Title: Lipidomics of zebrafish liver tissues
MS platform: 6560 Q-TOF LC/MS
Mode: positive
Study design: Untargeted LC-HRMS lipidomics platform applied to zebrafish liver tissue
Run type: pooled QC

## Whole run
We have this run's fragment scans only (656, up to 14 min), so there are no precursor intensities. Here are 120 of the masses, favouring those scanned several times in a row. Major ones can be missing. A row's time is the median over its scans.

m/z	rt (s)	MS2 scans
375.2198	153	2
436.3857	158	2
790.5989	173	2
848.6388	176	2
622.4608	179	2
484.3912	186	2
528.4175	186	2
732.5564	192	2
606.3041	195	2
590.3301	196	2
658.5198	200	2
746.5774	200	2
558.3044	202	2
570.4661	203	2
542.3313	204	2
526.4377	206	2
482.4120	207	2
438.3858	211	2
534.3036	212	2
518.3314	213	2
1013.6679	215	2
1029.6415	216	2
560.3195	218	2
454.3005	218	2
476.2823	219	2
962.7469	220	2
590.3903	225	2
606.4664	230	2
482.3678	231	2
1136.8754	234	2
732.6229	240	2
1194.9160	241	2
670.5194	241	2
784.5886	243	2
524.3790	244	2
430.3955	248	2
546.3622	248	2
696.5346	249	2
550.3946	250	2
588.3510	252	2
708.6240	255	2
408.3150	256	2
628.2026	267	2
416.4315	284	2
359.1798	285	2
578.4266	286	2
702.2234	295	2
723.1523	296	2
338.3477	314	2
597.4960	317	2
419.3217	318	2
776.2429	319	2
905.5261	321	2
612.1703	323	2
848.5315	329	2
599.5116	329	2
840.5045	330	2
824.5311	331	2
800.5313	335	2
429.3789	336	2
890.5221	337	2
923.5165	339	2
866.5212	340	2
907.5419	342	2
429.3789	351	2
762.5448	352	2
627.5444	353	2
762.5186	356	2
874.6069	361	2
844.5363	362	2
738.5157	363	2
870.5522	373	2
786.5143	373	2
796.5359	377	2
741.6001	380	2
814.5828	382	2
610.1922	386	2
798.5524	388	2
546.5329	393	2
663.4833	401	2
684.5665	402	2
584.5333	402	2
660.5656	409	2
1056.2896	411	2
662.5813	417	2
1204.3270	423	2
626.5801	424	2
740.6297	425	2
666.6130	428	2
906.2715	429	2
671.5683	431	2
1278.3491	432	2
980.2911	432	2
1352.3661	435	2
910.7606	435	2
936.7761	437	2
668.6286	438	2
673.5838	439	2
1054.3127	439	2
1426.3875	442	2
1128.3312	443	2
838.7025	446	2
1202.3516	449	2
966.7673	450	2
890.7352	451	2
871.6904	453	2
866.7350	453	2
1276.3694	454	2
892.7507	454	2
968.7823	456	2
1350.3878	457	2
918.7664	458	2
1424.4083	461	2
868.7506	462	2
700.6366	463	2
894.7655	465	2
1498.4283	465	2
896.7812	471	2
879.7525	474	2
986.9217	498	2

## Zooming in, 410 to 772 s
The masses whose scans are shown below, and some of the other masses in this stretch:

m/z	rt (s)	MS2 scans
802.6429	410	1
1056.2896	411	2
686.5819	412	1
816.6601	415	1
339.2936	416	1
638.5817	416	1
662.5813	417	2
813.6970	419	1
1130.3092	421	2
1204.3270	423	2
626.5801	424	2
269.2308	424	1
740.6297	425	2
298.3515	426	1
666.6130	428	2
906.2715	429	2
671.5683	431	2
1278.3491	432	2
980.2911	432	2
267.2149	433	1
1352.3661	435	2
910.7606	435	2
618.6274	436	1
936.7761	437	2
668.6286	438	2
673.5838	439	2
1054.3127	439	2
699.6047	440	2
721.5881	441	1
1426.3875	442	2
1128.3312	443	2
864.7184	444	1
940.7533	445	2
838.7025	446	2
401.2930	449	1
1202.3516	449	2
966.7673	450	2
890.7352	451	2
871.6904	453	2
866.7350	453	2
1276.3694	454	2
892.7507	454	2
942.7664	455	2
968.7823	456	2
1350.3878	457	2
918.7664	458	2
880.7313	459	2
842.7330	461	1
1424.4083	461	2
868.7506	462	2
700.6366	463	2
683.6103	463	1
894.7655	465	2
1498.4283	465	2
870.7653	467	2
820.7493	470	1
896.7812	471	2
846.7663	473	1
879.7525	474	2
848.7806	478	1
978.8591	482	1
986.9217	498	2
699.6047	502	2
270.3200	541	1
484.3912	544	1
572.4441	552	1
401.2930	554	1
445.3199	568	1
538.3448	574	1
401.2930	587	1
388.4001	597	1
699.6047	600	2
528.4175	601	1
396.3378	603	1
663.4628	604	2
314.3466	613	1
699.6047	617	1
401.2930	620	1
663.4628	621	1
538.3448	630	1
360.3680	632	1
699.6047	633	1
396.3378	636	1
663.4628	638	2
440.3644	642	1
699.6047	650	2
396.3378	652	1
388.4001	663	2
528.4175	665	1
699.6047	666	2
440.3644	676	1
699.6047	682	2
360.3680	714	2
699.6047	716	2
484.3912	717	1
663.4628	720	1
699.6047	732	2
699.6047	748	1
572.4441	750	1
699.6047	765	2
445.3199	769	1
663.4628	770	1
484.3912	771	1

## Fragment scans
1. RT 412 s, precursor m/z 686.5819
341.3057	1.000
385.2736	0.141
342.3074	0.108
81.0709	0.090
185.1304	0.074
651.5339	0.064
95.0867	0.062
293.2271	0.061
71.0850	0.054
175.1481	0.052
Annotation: Ion formula probably C43H76NO5+.

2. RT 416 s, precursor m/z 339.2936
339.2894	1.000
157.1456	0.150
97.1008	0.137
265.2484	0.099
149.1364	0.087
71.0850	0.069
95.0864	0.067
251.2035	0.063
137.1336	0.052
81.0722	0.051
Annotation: Ion formula probably C21H39O3+. May be an in-source fragment.

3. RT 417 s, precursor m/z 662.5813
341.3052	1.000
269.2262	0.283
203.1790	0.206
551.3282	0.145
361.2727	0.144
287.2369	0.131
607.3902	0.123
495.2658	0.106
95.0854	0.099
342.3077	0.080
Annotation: Ion formula probably C41H76NO5+.

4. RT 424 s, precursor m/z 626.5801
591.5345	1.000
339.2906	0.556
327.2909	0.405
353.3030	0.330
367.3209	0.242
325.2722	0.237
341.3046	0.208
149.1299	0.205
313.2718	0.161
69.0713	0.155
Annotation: Losses from the precursor: H2O + NH3 to 591.5345. Ion formula C38H76NO5+; adduct and structure open. This scan alone may not settle the call.

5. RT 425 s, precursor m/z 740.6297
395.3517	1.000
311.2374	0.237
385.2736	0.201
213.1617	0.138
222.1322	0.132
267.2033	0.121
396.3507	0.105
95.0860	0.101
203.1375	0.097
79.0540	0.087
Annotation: Ion C47H82NO5+, likely [M+NH4]+ of C47H78O5; structure open. This scan alone may not settle the call.

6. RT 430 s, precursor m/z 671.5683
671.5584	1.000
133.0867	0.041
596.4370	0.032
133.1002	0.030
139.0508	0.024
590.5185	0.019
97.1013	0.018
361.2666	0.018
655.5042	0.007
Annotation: Ion formula probably C41H76NaO5+.

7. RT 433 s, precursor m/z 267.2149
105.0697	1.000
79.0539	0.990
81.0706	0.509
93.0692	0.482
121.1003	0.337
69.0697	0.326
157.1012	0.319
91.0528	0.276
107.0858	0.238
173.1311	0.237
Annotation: By mass alone: 121.1003 C9H13+, 93.0692 C7H9+, 81.0706 C6H9+, 79.0539 C6H7+, 69.0697 C5H9+.

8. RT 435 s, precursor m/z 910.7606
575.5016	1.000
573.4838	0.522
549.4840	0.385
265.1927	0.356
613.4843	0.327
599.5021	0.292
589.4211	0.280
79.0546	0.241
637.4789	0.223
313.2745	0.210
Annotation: By mass alone: 79.0546 C6H7+.

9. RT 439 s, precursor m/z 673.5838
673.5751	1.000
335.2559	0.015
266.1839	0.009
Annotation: Ion formula probably C41H78NaO5+.

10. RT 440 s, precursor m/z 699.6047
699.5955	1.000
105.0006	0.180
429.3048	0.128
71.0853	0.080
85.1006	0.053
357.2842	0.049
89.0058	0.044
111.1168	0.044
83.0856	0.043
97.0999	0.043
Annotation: Ion formula probably C42H83O5S+.
Candidates for C42H82O5S [M+H]+, with the chance of each:
  0.25 octadecyl 3-(3-octadecoxy-3-oxopropyl)sulfinylpropanoate, CCCCCCCCCCCCCCCCCCOC(=O)CCS(=O)CCC(=O)OCCCCCCCCCCCCCCCCCC
  0.75 not listed

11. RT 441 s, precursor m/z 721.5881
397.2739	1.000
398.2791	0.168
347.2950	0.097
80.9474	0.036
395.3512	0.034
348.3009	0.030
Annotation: Ion formula probably C42H82NaO5S+. Another ion of the same compound would help confirm this.

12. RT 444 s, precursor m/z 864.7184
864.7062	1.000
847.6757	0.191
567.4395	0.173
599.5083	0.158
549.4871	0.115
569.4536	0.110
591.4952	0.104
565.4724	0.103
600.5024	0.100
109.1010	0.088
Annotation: Ion formula probably C55H94NO6+. Class: Glycerolipids.

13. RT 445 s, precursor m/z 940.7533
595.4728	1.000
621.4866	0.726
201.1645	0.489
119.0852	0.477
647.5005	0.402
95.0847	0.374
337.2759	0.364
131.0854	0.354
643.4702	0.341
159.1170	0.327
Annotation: Ion formula probably C61H98NO6+. Class: Glycerolipids. This scan alone may not settle the call.

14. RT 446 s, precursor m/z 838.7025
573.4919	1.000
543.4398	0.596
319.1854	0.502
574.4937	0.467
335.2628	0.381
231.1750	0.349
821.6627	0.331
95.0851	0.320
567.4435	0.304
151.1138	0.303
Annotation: Ion formula probably C53H92NO6+. Class: Glycerolipids.

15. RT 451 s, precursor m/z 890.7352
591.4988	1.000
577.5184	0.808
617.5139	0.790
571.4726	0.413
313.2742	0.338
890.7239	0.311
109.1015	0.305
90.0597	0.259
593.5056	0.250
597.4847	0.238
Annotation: Ion formula probably C57H96NO6+. This scan alone may not settle the call.

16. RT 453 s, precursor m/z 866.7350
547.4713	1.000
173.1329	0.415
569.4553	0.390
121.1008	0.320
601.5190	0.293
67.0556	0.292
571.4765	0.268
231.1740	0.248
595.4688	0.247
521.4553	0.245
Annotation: Ion formula probably C55H96NO6+. Class: Glycerolipids.

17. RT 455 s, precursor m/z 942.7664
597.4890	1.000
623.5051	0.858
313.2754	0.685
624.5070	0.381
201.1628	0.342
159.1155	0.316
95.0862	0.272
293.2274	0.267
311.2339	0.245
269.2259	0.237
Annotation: Ion formula probably C61H100NO6+. Class: Glycerolipids.

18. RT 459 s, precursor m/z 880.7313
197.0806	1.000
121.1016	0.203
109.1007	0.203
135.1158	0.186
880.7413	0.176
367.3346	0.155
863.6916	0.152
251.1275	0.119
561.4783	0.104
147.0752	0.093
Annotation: A weak lead: HexCer 46:2;O4, C52H99NO10, [M+H-H2O]+.

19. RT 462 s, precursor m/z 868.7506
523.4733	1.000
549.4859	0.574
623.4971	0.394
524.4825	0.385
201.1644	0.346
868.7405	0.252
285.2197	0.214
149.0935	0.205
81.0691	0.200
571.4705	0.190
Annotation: Ion formula probably C55H98NO6+. Class: Glycerolipids. This scan alone may not settle the call.

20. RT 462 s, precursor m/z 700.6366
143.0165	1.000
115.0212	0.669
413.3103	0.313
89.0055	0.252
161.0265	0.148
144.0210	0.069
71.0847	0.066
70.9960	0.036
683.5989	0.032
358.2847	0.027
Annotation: Ion formula probably C42H86NO4S+.
Candidates for C42H82O4S [M+NH4]+, with the chance of each:
  0.20 CC(C)CCCCCCCCCCCCCCCOC(=O)CCSCCC(=O)OCCCCCCCCCCCCCCCC(C)C
  0.11 octadecyl 3-(3-octadecoxy-3-oxopropyl)sulfanylpropanoate, CCCCCCCCCCCCCCCCCCOC(=O)CCSCCC(=O)OCCCCCCCCCCCCCCCCCC
  0.07 CCCCCCCCC(CCCCCCCC)COC(=O)CCSCCC(=O)OCC(CCCCCCCC)CCCCCCCC
  0.62 not listed

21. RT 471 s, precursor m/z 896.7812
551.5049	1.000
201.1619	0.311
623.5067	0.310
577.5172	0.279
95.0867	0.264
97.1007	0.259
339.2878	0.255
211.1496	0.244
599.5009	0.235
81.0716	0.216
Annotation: Lipid: TG 54:6 (C57H98O6, [M+NH4]+).

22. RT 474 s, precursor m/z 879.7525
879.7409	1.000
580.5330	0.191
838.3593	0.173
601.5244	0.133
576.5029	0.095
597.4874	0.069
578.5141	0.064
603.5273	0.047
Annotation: Appears at about the same time as scan 21, and together they fit one molecule, C57H98O6, as [M+NH4]+ there and [M+H]+ here. That would make the ion C57H99O6+.

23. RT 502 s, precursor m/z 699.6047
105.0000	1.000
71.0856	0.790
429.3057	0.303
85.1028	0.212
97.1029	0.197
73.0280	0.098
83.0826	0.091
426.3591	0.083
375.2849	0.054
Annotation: Ion formula probably C42H83O5S+.
Candidates for C42H82O5S [M+H]+, with the chance of each:
  0.09 octadecyl 3-(3-octadecoxy-3-oxopropyl)sulfinylpropanoate, CCCCCCCCCCCCCCCCCCOC(=O)CCS(=O)CCC(=O)OCCCCCCCCCCCCCCCCCC
  0.04 CCCCCCCCCCCCCCCCCCOC(=O)CCSCCC(=O)OCCCCCCCCCCCCCCCCCCO (in silico)
  0.04 CC(C)CCCCCCCCCCCCCCCOC(=O)CC[S+]([O-])CCC(=O)OCCCCCCCCCCCCCCCC(C)C (in silico)
  0.83 not listed

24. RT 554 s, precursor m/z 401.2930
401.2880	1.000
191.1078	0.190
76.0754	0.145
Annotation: Ion formula probably C20H42NaO6+. Another ion of the same compound would help confirm this.

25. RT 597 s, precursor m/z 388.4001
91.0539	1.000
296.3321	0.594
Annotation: [M]+ of C27H50N: N-Benzyldimethylstearyl ammonium, CCCCCCCCCCCCCCCCCC[N+](C)(C)Cc1ccccc1, or an isomer much like it. Class: Benzene and substituted derivatives.

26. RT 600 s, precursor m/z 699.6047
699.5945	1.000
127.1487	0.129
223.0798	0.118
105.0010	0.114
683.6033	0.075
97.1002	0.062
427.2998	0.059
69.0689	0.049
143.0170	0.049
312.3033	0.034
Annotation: Ion C42H83O5S+, likely [M+H]+ of C42H82O5S; structure open. This scan alone may not settle the call.

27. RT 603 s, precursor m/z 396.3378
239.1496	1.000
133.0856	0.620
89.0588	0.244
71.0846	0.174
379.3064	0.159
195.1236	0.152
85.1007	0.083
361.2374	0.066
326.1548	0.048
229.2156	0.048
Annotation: Losses from the precursor: NH3 to 379.3064. Tentatively 2-[2-[2-[2-(2-decoxyethoxy)ethoxy]ethoxy]ethoxy]ethanol, CCCCCCCCCCOCCOCCOCCOCCOCCO or a related isomer (C20H42O6, [M+NH4]+).
Candidates for C20H42O6 [M+NH4]+, with the chance of each:
  0.34 2-[2-[2-[2-(2-decoxyethoxy)ethoxy]ethoxy]ethoxy]ethanol, CCCCCCCCCCOCCOCCOCCOCCOCCO
  0.06 CCCCC(C)CCCCOCCOCCOCCOCCOCCO
  0.04 CCCCCC(CCC)COCCOCCOCCOCCOCCO
  0.56 not listed

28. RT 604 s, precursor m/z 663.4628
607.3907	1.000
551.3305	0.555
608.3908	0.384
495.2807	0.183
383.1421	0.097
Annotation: Likely Tris(2,4-di-tert-butylphenyl)phosphate, CC(C)(C)c1ccc(OP(=O)(Oc2ccc(C(C)(C)C)cc2C(C)(C)C)Oc2ccc(C(C)(C)C)cc2C(C)(C)C)c(C(C)(C)C)c1 (C42H63O4P, [M+H]+). This scan alone may not settle the call.
Candidates for C42H63O4P [M+H]+, with the chance of each:
  0.74 Tris(2,4-di-tert-butylphenyl)phosphate, CC(C)(C)c1ccc(OP(=O)(Oc2ccc(C(C)(C)C)cc2C(C)(C)C)Oc2ccc(C(C)(C)C)cc2C(C)(C)C)c(C(C)(C)C)c1
  0.04 tris(3,5-ditert-butylphenyl) phosphate, CC(C)(C)c1cc(OP(=O)(Oc2cc(C(C)(C)C)cc(C(C)(C)C)c2)Oc2cc(C(C)(C)C)cc(C(C)(C)C)c2)cc(C(C)(C)C)c1
  0.22 not listed

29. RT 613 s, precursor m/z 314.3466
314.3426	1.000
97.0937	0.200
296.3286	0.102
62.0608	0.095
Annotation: Ion formula probably C20H44NO+. This scan alone may not settle the call.

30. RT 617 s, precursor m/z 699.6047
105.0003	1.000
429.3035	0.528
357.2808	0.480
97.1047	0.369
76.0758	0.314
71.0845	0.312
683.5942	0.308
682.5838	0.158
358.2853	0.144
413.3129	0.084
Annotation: By mass alone: 76.0758 C3H10NO+, 71.0845 C5H11+.

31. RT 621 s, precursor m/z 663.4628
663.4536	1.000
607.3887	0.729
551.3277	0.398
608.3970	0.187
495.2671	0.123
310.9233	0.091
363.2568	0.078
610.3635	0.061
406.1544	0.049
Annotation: Likely Tris(2,4-di-tert-butylphenyl)phosphate, CC(C)(C)c1ccc(OP(=O)(Oc2ccc(C(C)(C)C)cc2C(C)(C)C)Oc2ccc(C(C)(C)C)cc2C(C)(C)C)c(C(C)(C)C)c1 (C42H63O4P, [M+H]+). Class: Organic phosphoric acids and derivatives. This scan alone may not settle the call.
Candidates for C42H63O4P [M+H]+, with the chance of each:
  0.78 Tris(2,4-di-tert-butylphenyl)phosphate, CC(C)(C)c1ccc(OP(=O)(Oc2ccc(C(C)(C)C)cc2C(C)(C)C)Oc2ccc(C(C)(C)C)cc2C(C)(C)C)c(C(C)(C)C)c1
  0.22 not listed

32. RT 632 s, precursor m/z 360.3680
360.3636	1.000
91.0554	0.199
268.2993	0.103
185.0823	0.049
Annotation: Ion formula probably C25H46N+. This scan alone may not settle the call.

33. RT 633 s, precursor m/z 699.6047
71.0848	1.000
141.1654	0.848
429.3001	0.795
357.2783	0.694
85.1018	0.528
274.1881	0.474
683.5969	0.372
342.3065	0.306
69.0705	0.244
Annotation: By mass alone: 85.1018 C6H13+, 71.0848 C5H11+, 69.0705 C5H9+.

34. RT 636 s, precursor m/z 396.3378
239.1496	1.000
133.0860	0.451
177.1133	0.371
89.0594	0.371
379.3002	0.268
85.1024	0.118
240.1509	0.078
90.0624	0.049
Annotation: Tentatively 2-[2-[2-[2-(2-decoxyethoxy)ethoxy]ethoxy]ethoxy]ethanol, CCCCCCCCCCOCCOCCOCCOCCOCCO or a related isomer (C20H42O6, [M+NH4]+). Class: Organooxygen compounds.
Candidates for C20H42O6 [M+NH4]+, with the chance of each:
  0.34 2-[2-[2-[2-(2-decoxyethoxy)ethoxy]ethoxy]ethoxy]ethanol, CCCCCCCCCCOCCOCCOCCOCCOCCO
  0.06 CCCCC(C)CCCCOCCOCCOCCOCCOCCO
  0.04 CCCCCC(CCC)COCCOCCOCCOCCOCCO
  0.56 not listed

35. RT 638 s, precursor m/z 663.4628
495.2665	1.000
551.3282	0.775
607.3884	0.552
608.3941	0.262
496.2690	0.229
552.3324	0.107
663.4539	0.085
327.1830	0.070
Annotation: [M+H]+ of C42H63O4P; probably Tris(2,4-di-tert-butylphenyl)phosphate, CC(C)(C)c1ccc(OP(=O)(Oc2ccc(C(C)(C)C)cc2C(C)(C)C)Oc2ccc(C(C)(C)C)cc2C(C)(C)C)c(C(C)(C)C)c1 or a near isomer. Class: Organic phosphoric acids and derivatives.
Candidates for C42H63O4P [M+H]+, with the chance of each:
  0.43 Tris(2,4-di-tert-butylphenyl)phosphate, CC(C)(C)c1ccc(OP(=O)(Oc2ccc(C(C)(C)C)cc2C(C)(C)C)Oc2ccc(C(C)(C)C)cc2C(C)(C)C)c(C(C)(C)C)c1
  0.57 not listed

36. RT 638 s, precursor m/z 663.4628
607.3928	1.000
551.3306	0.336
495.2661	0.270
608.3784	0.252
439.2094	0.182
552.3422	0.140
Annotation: Losses from the precursor: C4H8 to 607.3928. [M+H]+ of C42H63O4P; probably Tris(2,4-di-tert-butylphenyl)phosphate, CC(C)(C)c1ccc(OP(=O)(Oc2ccc(C(C)(C)C)cc2C(C)(C)C)Oc2ccc(C(C)(C)C)cc2C(C)(C)C)c(C(C)(C)C)c1 or a near isomer.
Candidates for C42H63O4P [M+H]+, with the chance of each:
  0.38 Tris(2,4-di-tert-butylphenyl)phosphate, CC(C)(C)c1ccc(OP(=O)(Oc2ccc(C(C)(C)C)cc2C(C)(C)C)Oc2ccc(C(C)(C)C)cc2C(C)(C)C)c(C(C)(C)C)c1
  0.04 tris(3,5-ditert-butylphenyl) phosphate, CC(C)(C)c1cc(OP(=O)(Oc2cc(C(C)(C)C)cc(C(C)(C)C)c2)Oc2cc(C(C)(C)C)cc(C(C)(C)C)c2)cc(C(C)(C)C)c1
  0.58 not listed

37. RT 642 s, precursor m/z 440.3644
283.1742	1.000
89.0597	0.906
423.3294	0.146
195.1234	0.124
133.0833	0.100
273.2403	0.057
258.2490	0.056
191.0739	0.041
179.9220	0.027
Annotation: Tentatively CCCCCCCCCCOCCOCCOCCOCCOCCOCCO or a related isomer (C22H46O7, [M+NH4]+).
Candidates for C22H46O7 [M+NH4]+, with the chance of each:
  0.24 CCCCCCCCCCOCCOCCOCCOCCOCCOCCO
  0.05 CCCCCCCCC(C)OCCOCCOCCOCCOCCOCCO (in silico)
  0.05 CCCCCC(CCC)COCCOCCOCCOCCOCCOCCO
  0.66 not listed

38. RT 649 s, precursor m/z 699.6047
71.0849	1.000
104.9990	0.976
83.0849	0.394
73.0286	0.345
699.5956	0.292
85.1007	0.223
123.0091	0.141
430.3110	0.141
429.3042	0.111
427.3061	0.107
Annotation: Ion C42H83O5S+, likely [M+H]+ of C42H82O5S; structure open.

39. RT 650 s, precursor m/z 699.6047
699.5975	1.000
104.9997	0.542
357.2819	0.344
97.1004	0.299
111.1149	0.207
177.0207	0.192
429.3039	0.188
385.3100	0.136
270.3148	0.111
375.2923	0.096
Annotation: Ion C42H83O5S+, likely [M+H]+ of C42H82O5S; structure open. This scan alone may not settle the call.

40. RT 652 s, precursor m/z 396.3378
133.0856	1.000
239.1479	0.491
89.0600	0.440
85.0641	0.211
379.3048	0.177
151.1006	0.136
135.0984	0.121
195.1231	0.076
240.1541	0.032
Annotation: Tentatively 2-[2-[2-[2-(2-decoxyethoxy)ethoxy]ethoxy]ethoxy]ethanol, CCCCCCCCCCOCCOCCOCCOCCOCCO or a related isomer (C20H42O6, [M+NH4]+).
Candidates for C20H42O6 [M+NH4]+, with the chance of each:
  0.34 2-[2-[2-[2-(2-decoxyethoxy)ethoxy]ethoxy]ethoxy]ethanol, CCCCCCCCCCOCCOCCOCCOCCOCCO
  0.06 CCCCC(C)CCCCOCCOCCOCCOCCOCCO
  0.04 CCCCCC(CCC)COCCOCCOCCOCCOCCO
  0.56 not listed

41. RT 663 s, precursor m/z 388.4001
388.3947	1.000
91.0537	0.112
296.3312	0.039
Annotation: [M]+ of C27H50N: N-Benzyldimethylstearyl ammonium, CCCCCCCCCCCCCCCCCC[N+](C)(C)Cc1ccccc1, or an isomer much like it.

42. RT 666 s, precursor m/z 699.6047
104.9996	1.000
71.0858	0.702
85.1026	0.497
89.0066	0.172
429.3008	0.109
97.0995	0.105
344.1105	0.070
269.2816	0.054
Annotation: Ion formula probably C42H83O5S+.
Candidates for C42H82O5S [M+H]+, with the chance of each:
  0.09 octadecyl 3-(3-octadecoxy-3-oxopropyl)sulfinylpropanoate, CCCCCCCCCCCCCCCCCCOC(=O)CCS(=O)CCC(=O)OCCCCCCCCCCCCCCCCCC
  0.04 CCCCCCCCCCCCCCCCCCOC(=O)CCSCCC(=O)OCCCCCCCCCCCCCCCCCCO (in silico)
  0.04 CC(C)CCCCCCCCCCCCCCCOC(=O)CC[S+]([O-])CCC(=O)OCCCCCCCCCCCCCCCC(C)C (in silico)
  0.83 not listed

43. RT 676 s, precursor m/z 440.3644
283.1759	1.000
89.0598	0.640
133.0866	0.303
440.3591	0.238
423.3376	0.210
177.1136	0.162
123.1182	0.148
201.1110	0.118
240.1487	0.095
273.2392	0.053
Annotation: Tentatively CCCCCCCCCCOCCOCCOCCOCCOCCOCCO or a related isomer (C22H46O7, [M+NH4]+).
Candidates for C22H46O7 [M+NH4]+, with the chance of each:
  0.24 CCCCCCCCCCOCCOCCOCCOCCOCCOCCO
  0.05 CCCCCCCCC(C)OCCOCCOCCOCCOCCOCCO (in silico)
  0.05 CCCCCC(CCC)COCCOCCOCCOCCOCCOCCO
  0.66 not listed

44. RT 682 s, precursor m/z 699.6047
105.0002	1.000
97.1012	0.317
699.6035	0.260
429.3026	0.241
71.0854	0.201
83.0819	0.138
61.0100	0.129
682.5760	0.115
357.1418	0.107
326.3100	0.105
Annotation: By mass alone: 97.1012 C7H13+, 71.0854 C5H11+.

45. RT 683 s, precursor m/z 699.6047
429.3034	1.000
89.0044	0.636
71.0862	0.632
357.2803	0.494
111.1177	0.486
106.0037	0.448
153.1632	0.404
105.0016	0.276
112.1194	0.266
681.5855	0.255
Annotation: Losses from the precursor: H2O to 681.5855. By mass alone: 153.1632 C11H21+, 111.1177 C8H15+, 71.0862 C5H11+.

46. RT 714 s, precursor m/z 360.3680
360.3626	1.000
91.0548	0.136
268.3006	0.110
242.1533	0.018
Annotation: [M]+ of C25H46N; probably Cetalkonium, CCCCCCCCCCCCCCCC[N+](C)(C)Cc1ccccc1 or a near isomer. This scan alone may not settle the call.

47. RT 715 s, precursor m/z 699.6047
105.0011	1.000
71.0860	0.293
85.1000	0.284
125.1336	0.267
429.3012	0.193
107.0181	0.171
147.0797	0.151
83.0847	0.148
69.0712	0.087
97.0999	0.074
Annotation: Ion formula probably C42H83O5S+.
Candidates for C42H82O5S [M+H]+, with the chance of each:
  0.08 octadecyl 3-(3-octadecoxy-3-oxopropyl)sulfinylpropanoate, CCCCCCCCCCCCCCCCCCOC(=O)CCS(=O)CCC(=O)OCCCCCCCCCCCCCCCCCC
  0.04 CCCCCCCCCCCCCCCCCCOC(=O)CCSCCC(=O)OCCCCCCCCCCCCCCCCCCO (in silico)
  0.04 CC(C)CCCCCCCCCCCCCCCOC(=O)CC[S+]([O-])CCC(=O)OCCCCCCCCCCCCCCCC(C)C (in silico)
  0.84 not listed

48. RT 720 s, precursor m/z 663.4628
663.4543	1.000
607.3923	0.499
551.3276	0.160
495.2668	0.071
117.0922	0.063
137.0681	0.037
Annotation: Losses from the precursor: C4H8 to 607.3923. Tentatively Tris(2,4-di-tert-butylphenyl)phosphate, CC(C)(C)c1ccc(OP(=O)(Oc2ccc(C(C)(C)C)cc2C(C)(C)C)Oc2ccc(C(C)(C)C)cc2C(C)(C)C)c(C(C)(C)C)c1 or a related isomer (C42H63O4P, [M+H]+).
Candidates for C42H63O4P [M+H]+, with the chance of each:
  0.46 Tris(2,4-di-tert-butylphenyl)phosphate, CC(C)(C)c1ccc(OP(=O)(Oc2ccc(C(C)(C)C)cc2C(C)(C)C)Oc2ccc(C(C)(C)C)cc2C(C)(C)C)c(C(C)(C)C)c1
  0.03 CC(C)(C)c1cc(OP(=O)(Oc2ccc(C(C)(C)C)cc2C(C)(C)C)Oc2ccc(C(C)(C)C)cc2C(C)(C)C)cc(C(C)(C)C)c1
  0.51 not listed

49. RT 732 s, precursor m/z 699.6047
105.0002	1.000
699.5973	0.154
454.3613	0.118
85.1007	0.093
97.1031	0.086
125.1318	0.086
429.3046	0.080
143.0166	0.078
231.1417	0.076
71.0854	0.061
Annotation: By mass alone: 125.1318 C9H17+, 85.1007 C6H13+, 71.0854 C5H11+.

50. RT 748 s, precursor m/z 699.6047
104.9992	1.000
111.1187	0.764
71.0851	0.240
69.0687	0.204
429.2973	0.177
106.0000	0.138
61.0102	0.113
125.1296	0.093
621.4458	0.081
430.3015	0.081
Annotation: By mass alone: 71.0851 C5H11+, 69.0687 C5H9+.

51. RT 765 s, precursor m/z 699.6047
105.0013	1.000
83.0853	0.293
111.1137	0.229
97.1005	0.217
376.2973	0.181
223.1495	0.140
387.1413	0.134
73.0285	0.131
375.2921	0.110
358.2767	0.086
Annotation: By mass alone: 97.1005 C7H13+, 83.0853 C6H11+, 73.0285 C3H5O2+.

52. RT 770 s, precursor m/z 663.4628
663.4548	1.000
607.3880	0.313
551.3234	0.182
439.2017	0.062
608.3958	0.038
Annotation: Tentatively Tris(2,4-di-tert-butylphenyl)phosphate, CC(C)(C)c1ccc(OP(=O)(Oc2ccc(C(C)(C)C)cc2C(C)(C)C)Oc2ccc(C(C)(C)C)cc2C(C)(C)C)c(C(C)(C)C)c1 or a related isomer (C42H63O4P, [M+H]+).
Candidates for C42H63O4P [M+H]+, with the chance of each:
  0.46 Tris(2,4-di-tert-butylphenyl)phosphate, CC(C)(C)c1ccc(OP(=O)(Oc2ccc(C(C)(C)C)cc2C(C)(C)C)Oc2ccc(C(C)(C)C)cc2C(C)(C)C)c(C(C)(C)C)c1
  0.54 not listed

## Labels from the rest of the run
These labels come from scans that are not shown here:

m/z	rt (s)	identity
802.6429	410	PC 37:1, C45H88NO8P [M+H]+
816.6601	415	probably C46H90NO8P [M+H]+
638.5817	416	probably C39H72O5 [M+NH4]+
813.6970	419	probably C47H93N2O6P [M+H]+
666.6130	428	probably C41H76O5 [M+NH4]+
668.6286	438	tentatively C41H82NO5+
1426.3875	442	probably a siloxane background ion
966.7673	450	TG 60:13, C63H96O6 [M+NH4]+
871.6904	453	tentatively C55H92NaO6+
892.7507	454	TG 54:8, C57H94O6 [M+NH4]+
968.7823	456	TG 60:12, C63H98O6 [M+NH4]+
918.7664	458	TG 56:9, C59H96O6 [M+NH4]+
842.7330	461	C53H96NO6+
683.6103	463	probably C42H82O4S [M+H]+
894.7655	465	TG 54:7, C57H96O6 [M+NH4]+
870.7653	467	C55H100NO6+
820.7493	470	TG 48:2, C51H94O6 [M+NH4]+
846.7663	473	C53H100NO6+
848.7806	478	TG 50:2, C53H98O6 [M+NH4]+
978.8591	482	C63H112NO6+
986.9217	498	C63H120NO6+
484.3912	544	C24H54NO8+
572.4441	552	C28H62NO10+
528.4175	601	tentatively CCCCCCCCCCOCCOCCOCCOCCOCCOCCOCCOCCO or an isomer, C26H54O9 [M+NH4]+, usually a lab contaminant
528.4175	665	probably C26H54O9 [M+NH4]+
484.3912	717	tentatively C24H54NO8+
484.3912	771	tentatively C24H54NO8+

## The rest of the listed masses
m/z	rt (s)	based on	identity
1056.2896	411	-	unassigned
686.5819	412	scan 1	tentatively C43H76NO5+
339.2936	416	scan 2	tentatively C21H39O3+
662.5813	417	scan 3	tentatively C41H76NO5+
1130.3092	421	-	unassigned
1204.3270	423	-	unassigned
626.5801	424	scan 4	probably C38H76NO5+
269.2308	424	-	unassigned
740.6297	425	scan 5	probably C47H78O5 [M+NH4]+
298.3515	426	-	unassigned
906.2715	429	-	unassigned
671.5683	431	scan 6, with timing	probably [M+Na]+ of the molecule that gives 666.6130 (C41H76O5)
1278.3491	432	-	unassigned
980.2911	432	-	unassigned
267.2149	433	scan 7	unassigned
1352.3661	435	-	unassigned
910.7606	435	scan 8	unassigned
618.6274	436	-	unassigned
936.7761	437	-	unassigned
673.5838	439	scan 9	tentatively C41H78NaO5+
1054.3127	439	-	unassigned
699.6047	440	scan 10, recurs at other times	tentatively C42H83O5S+ (perhaps background, or a peak's tail)
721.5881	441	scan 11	tentatively C42H82NaO5S+
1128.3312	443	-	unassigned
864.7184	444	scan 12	tentatively C55H94NO6+
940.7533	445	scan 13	tentatively C61H98NO6+
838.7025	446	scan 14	tentatively C53H92NO6+
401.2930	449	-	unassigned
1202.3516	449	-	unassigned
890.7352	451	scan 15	tentatively C57H96NO6+
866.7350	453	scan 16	tentatively C55H96NO6+
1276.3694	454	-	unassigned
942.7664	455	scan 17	tentatively C61H100NO6+
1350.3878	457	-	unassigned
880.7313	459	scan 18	tentatively HexCer 46:2;O4, C52H99NO10 [M+H-H2O]+
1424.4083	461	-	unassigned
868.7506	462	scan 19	tentatively C55H98NO6+
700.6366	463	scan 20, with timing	probably [M+NH4]+ of the molecule that gives 683.6103 (C42H82O4S)
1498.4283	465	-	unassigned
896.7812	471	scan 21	TG 54:6, C57H98O6 [M+NH4]+
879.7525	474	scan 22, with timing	probably [M+H]+ of the molecule that gives 896.7812 (TG 54:6)
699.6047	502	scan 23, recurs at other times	tentatively C42H83O5S+ (perhaps background, or a peak's tail)
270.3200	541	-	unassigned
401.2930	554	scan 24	tentatively C20H42NaO6+
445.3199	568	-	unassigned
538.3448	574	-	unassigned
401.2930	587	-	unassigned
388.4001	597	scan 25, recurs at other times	N-Benzyldimethylstearyl ammonium or an isomer, C27H50N [M]+, usually a lab contaminant (perhaps background, or a peak's tail)
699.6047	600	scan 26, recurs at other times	probably C42H82O5S [M+H]+ (perhaps background, or a peak's tail)
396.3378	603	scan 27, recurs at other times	tentatively 2-[2-[2-[2-(2-decoxyethoxy)ethoxy]ethoxy]ethoxy]ethanol or an isomer, C20H42O6 [M+NH4]+, usually a lab contaminant (perhaps background, or a peak's tail)
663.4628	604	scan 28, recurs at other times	likely Tris(2,4-di-tert-butylphenyl)phosphate, C42H63O4P [M+H]+, usually a lab contaminant (perhaps background, or a peak's tail)
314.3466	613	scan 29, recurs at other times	tentatively C20H44NO+ (perhaps background, or a peak's tail)
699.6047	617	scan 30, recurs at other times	unassigned (perhaps background, or a peak's tail)
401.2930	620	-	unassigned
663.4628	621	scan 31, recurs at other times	likely Tris(2,4-di-tert-butylphenyl)phosphate, C42H63O4P [M+H]+, usually a lab contaminant (perhaps background, or a peak's tail)
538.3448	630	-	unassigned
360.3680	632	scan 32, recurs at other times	tentatively C25H46N+ (perhaps background, or a peak's tail)
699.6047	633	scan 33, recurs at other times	unassigned (perhaps background, or a peak's tail)
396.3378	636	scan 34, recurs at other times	tentatively 2-[2-[2-[2-(2-decoxyethoxy)ethoxy]ethoxy]ethoxy]ethanol or an isomer, C20H42O6 [M+NH4]+, usually a lab contaminant (perhaps background, or a peak's tail)
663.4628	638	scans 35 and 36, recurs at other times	likely Tris(2,4-di-tert-butylphenyl)phosphate or an isomer, C42H63O4P [M+H]+, usually a lab contaminant (perhaps background, or a peak's tail)
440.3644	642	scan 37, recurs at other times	tentatively CCCCCCCCCCOCCOCCOCCOCCOCCOCCO or an isomer, C22H46O7 [M+NH4]+, usually a lab contaminant (perhaps background, or a peak's tail)
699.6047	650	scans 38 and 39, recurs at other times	probably C42H82O5S [M+H]+ (perhaps background, or a peak's tail)
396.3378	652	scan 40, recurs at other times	tentatively 2-[2-[2-[2-(2-decoxyethoxy)ethoxy]ethoxy]ethoxy]ethanol or an isomer, C20H42O6 [M+NH4]+, usually a lab contaminant (perhaps background, or a peak's tail)
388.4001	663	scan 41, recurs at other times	N-Benzyldimethylstearyl ammonium or an isomer, C27H50N [M]+, usually a lab contaminant (perhaps background, or a peak's tail)
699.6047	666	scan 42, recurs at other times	tentatively C42H83O5S+ (perhaps background, or a peak's tail)
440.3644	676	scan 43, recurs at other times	tentatively CCCCCCCCCCOCCOCCOCCOCCOCCOCCO or an isomer, C22H46O7 [M+NH4]+, usually a lab contaminant (perhaps background, or a peak's tail)
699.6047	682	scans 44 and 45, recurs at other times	unassigned (perhaps background, or a peak's tail)
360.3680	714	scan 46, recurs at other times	likely Cetalkonium or an isomer, C25H46N [M]+, usually a lab contaminant (perhaps background, or a peak's tail)
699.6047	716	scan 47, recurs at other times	tentatively C42H83O5S+ (perhaps background, or a peak's tail)
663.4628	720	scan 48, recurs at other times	tentatively Tris(2,4-di-tert-butylphenyl)phosphate or an isomer, C42H63O4P [M+H]+, usually a lab contaminant (perhaps background, or a peak's tail)
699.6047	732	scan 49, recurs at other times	unassigned (perhaps background, or a peak's tail)
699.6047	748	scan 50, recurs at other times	unassigned (perhaps background, or a peak's tail)
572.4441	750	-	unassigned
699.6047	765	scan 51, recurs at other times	unassigned (perhaps background, or a peak's tail)
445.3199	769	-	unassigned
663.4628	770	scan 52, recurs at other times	tentatively Tris(2,4-di-tert-butylphenyl)phosphate or an isomer, C42H63O4P [M+H]+, usually a lab contaminant (perhaps background, or a peak's tail)

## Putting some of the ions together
- At 428 s, 2 masses probably come from one molecule, C41H76O5: 666.6130 [M+NH4]+ and 671.5683 [M+Na]+.
- At 463 s, 2 masses probably come from one molecule, C42H82O4S: 683.6103 [M+H]+ and 700.6366 [M+NH4]+.
- At 471 s, 2 masses probably come from one molecule, TG 54:6 (C57H98O6): 896.7812 [M+NH4]+ and 879.7525 [M+H]+.